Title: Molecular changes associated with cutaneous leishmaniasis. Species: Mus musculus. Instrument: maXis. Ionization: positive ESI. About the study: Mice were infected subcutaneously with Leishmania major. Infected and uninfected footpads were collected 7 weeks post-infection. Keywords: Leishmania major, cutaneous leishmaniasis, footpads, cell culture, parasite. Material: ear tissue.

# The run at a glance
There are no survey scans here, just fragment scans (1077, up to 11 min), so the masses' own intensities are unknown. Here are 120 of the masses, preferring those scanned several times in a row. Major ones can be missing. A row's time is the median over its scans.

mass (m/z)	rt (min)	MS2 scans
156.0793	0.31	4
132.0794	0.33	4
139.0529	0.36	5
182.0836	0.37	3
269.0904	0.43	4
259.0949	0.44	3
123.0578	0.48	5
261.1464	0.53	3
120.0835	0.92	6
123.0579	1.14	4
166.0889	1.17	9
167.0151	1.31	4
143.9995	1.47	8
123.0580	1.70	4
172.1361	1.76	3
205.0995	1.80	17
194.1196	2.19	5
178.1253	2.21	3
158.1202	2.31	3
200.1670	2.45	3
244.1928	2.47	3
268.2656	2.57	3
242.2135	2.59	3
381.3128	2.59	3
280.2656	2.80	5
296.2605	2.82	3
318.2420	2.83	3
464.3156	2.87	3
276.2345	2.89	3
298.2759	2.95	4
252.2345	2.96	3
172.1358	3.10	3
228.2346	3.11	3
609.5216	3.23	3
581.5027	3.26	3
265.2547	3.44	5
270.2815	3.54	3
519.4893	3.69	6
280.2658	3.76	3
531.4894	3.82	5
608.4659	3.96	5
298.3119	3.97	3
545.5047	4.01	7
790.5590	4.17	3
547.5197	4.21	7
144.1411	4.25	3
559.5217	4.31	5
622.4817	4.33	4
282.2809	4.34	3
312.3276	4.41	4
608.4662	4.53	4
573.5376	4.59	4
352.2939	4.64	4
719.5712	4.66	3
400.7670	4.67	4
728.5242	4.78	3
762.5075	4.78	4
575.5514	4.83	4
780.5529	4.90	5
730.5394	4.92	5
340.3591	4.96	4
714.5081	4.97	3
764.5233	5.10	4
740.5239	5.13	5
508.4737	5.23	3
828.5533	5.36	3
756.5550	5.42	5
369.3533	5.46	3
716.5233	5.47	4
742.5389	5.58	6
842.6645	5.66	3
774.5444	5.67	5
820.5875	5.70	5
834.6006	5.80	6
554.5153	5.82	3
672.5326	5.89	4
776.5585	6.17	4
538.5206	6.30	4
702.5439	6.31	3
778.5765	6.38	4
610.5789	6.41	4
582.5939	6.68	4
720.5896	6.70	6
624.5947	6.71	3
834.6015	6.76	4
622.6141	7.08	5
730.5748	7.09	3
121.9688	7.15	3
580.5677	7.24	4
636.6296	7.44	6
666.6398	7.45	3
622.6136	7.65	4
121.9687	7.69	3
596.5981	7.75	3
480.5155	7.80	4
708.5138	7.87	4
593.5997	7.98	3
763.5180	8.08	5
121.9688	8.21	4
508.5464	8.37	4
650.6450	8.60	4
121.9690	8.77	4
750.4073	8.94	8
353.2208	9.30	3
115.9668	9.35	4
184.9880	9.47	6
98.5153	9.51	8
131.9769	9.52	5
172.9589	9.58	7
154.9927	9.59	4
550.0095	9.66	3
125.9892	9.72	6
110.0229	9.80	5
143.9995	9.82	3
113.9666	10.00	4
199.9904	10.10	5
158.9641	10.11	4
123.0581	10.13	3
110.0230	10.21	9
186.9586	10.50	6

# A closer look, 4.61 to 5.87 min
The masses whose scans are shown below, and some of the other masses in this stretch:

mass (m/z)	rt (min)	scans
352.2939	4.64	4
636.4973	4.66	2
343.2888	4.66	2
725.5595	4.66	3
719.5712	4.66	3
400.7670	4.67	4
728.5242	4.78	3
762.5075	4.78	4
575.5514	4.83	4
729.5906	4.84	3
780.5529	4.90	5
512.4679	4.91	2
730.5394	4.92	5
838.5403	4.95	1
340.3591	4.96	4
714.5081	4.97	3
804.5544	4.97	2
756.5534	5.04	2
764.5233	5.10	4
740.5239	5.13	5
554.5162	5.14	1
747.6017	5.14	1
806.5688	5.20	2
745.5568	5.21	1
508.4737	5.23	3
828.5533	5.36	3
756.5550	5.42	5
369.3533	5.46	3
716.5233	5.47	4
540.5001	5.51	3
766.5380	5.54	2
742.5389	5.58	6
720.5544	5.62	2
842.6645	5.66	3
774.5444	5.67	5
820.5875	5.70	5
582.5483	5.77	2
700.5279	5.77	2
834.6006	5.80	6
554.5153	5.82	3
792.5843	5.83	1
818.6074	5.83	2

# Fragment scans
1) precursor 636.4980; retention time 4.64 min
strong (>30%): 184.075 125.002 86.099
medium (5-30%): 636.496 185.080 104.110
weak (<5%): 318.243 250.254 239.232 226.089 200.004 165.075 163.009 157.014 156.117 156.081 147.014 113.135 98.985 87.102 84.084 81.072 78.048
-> Tentatively the lipid LPC 26:0 (C34H70NO7P, [M+H]+).

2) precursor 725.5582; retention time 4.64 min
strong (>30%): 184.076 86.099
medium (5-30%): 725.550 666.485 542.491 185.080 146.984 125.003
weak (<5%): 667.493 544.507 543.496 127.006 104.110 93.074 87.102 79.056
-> Probably SM 36:4;O2, C41H77N2O6P, as [M+H]+.
Annotated peaks: 146.984 C4H4O4P+ | 184.076 C12H10NO+ | 544.507 C36H66NO2+ (loss of C5H12NO4P) | 666.485 C38H69NO6P+ (loss of C3H9N)

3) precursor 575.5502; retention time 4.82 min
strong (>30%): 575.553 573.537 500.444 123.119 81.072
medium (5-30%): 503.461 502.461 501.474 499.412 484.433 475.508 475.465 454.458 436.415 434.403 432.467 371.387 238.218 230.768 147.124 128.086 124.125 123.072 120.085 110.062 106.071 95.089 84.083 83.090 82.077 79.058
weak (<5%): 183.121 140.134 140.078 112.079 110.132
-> Low-mass fragments fit 147.124 C5H15N4O+, 123.119 C9H15+.

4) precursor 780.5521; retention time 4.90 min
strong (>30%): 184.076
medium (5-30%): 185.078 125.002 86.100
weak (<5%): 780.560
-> Lipid: PC 36:5 (C44H78NO8P, [M+H]+).
Annotated peaks: 184.076 C12H10NO+ | 780.560 C44H79NO8P+ precursor

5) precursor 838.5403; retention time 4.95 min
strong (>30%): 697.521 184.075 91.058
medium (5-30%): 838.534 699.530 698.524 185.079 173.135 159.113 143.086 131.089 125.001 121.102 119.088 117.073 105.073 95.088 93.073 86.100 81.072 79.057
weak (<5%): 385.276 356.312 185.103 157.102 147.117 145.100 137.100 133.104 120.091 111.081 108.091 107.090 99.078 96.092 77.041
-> Level 4: C49H77NO8P+.
Annotated peaks: 121.102 C9H13+ | 125.001 C2H6O4P+ | 143.086 C11H11+ | 145.100 C11H13+ | 697.521 C47H69O4+ (loss of C2H8NO4P) | 698.524 C43H73NO4P+ (loss of C6H4O4) | 838.534 C49H77NO8P+ precursor

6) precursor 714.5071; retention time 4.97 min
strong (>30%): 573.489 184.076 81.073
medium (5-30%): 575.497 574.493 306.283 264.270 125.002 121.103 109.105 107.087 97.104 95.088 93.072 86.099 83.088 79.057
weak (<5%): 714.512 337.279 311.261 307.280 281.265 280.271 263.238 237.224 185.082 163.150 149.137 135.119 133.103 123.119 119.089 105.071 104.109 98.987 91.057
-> The ion is C39H73NO8P+. Likely class: Glycerophospholipids.
Annotated peaks: 184.076 C12H10NO+ | 185.082 C9H13O4+ | 237.224 C16H29O+ | 264.270 C18H34N+ | 311.261 C19H35O3+ | 573.489 C37H65O4+ (loss of C2H8NO4P) | 574.493 C33H69NO4P+ (loss of C6H4O4) | 714.512 C39H73NO8P+ precursor

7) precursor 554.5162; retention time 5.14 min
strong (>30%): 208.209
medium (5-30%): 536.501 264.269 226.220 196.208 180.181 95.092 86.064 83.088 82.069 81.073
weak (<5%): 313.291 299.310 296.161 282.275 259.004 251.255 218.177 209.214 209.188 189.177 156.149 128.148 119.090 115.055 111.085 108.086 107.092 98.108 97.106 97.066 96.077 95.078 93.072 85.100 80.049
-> The ion is C34H68NO4+. Much of the strong signal is not assigned to this ion.

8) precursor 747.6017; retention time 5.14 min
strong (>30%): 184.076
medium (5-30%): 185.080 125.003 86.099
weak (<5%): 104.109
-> Formula candidates: C41H84N2O7P+, score 0.09.

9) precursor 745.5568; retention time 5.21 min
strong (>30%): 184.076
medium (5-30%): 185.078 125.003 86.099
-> Tentative composition C41H79NO8P+.

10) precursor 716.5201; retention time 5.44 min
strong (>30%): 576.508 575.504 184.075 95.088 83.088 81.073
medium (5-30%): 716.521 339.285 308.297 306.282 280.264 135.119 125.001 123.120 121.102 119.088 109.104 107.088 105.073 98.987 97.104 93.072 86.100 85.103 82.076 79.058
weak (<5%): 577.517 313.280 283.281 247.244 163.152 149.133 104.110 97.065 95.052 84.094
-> Tentative composition C39H75NO8P+. Likely class: Glycerophospholipids. A better scan would help confirm this.
Annotated peaks: 97.065 C6H9O+ | 121.102 C9H13+ | 125.001 C2H6O4P+ | 149.133 C11H17+ | 280.264 C18H34NO+ | 306.282 C20H36NO+ | 308.297 C20H38NO+ | 575.504 C37H67O4+ (loss of C2H8NO4P) | 716.521 C39H75NO8P+ precursor

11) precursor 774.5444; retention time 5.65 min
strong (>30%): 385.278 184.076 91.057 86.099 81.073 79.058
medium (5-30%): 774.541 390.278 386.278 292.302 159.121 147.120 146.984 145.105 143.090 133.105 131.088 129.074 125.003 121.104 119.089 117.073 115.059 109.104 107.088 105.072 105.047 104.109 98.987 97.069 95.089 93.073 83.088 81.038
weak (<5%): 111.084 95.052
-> The ion is C45H77NO7P+. A better scan would help confirm this.

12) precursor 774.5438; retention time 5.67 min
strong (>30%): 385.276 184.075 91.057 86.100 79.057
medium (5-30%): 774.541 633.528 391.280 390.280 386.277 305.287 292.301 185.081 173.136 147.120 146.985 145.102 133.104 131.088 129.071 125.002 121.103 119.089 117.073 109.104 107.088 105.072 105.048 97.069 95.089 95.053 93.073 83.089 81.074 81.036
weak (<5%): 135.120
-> The ion is C45H77NO7P+. A better scan would help confirm this.

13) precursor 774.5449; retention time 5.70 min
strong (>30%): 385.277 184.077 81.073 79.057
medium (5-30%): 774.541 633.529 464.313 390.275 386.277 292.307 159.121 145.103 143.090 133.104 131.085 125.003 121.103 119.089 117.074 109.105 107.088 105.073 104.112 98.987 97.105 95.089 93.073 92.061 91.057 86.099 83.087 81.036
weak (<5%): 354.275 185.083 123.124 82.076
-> The ion is C45H77NO7P+. Much of the strong signal is not assigned to this ion.

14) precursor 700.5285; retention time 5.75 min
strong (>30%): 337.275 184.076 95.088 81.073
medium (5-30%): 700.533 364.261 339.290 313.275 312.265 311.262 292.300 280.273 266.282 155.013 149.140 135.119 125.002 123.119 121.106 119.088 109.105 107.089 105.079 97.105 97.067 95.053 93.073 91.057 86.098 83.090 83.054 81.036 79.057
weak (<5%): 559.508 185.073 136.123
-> Tentative composition C39H75NO7P+. Much of the strong signal is not assigned to this ion.

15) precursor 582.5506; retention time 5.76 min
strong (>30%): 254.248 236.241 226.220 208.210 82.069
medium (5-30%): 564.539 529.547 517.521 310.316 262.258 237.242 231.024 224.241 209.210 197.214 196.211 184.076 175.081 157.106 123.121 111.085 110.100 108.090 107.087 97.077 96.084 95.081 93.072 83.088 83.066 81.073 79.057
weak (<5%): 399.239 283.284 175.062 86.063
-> Tentative composition C36H72NO4+. Much of the strong signal is not assigned to this ion.

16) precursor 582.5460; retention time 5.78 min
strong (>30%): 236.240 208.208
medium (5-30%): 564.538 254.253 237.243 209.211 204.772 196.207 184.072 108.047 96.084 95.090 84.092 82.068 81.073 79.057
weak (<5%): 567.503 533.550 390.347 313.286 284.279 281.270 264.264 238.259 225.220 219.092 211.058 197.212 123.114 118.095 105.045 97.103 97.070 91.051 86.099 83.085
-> Probably Cer 36:1;O3, C36H71NO4, as [M+H]+.
Annotated peaks: 83.085 C6H11+ | 196.207 C13H26N+ | 208.208 C14H26N+ | 236.240 C16H30N+ | 564.538 C36H70NO3+ (loss of H2O)

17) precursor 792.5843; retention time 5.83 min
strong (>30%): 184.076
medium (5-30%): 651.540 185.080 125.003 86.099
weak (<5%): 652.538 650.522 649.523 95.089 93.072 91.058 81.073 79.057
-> Probably PC O-38:6, C46H82NO7P, as [M+H]+.
Annotated peaks: 184.076 C12H10NO+ | 651.540 C43H71O4+

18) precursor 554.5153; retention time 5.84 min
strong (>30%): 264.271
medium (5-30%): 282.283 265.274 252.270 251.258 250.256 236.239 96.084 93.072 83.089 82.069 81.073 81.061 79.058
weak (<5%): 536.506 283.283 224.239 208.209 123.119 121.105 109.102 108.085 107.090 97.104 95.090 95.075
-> Tentatively the lipid Cer 34:1;O3 (C34H67NO4, [M+H]+).
Annotated peaks: 236.239 C16H30N+ | 250.256 C17H32N+ | 252.270 C17H34N+ | 264.271 C18H34N+

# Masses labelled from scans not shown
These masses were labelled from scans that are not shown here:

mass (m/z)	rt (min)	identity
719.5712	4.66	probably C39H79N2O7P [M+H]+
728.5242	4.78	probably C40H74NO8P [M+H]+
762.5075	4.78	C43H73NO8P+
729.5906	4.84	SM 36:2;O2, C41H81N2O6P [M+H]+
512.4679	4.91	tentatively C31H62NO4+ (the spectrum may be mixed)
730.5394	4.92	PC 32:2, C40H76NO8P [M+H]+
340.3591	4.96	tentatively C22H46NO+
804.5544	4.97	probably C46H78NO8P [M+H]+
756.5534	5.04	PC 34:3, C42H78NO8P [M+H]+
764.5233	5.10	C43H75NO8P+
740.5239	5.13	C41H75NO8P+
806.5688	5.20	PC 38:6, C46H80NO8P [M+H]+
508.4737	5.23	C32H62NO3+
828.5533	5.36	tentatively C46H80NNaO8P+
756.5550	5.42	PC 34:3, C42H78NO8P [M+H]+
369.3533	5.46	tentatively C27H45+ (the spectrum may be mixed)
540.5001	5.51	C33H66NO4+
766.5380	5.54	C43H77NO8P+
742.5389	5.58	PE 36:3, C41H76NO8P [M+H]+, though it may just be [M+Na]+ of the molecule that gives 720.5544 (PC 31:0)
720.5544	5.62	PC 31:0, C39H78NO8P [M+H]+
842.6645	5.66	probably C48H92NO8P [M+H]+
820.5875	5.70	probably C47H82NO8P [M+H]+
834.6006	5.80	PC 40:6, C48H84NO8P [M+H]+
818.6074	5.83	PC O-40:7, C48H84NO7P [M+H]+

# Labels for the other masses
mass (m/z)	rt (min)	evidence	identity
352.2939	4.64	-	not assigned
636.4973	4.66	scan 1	tentatively LPC 26:0, C34H70NO7P [M+H]+
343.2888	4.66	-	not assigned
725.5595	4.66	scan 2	likely SM 36:4;O2, C41H77N2O6P [M+H]+
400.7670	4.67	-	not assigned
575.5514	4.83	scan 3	not assigned
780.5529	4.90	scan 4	PC 36:5, C44H78NO8P [M+H]+
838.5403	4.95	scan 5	C49H77NO8P+
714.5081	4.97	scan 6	C39H73NO8P+
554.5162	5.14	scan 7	probably C34H68NO4+ (the spectrum may be mixed)
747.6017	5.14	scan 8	not assigned
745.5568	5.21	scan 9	perhaps an isotope peak of C41H79NO8P+
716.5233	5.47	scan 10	tentatively C39H75NO8P+
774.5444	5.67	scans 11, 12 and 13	probably C45H77NO7P+
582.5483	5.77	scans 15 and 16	likely Cer 36:1;O3, C36H71NO4 [M+H]+
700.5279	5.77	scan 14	tentatively C39H75NO7P+ (the spectrum may be mixed)
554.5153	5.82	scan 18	tentatively Cer 34:1;O3, C34H67NO4 [M+H]+
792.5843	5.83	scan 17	likely PC O-38:6, C46H82NO7P [M+H]+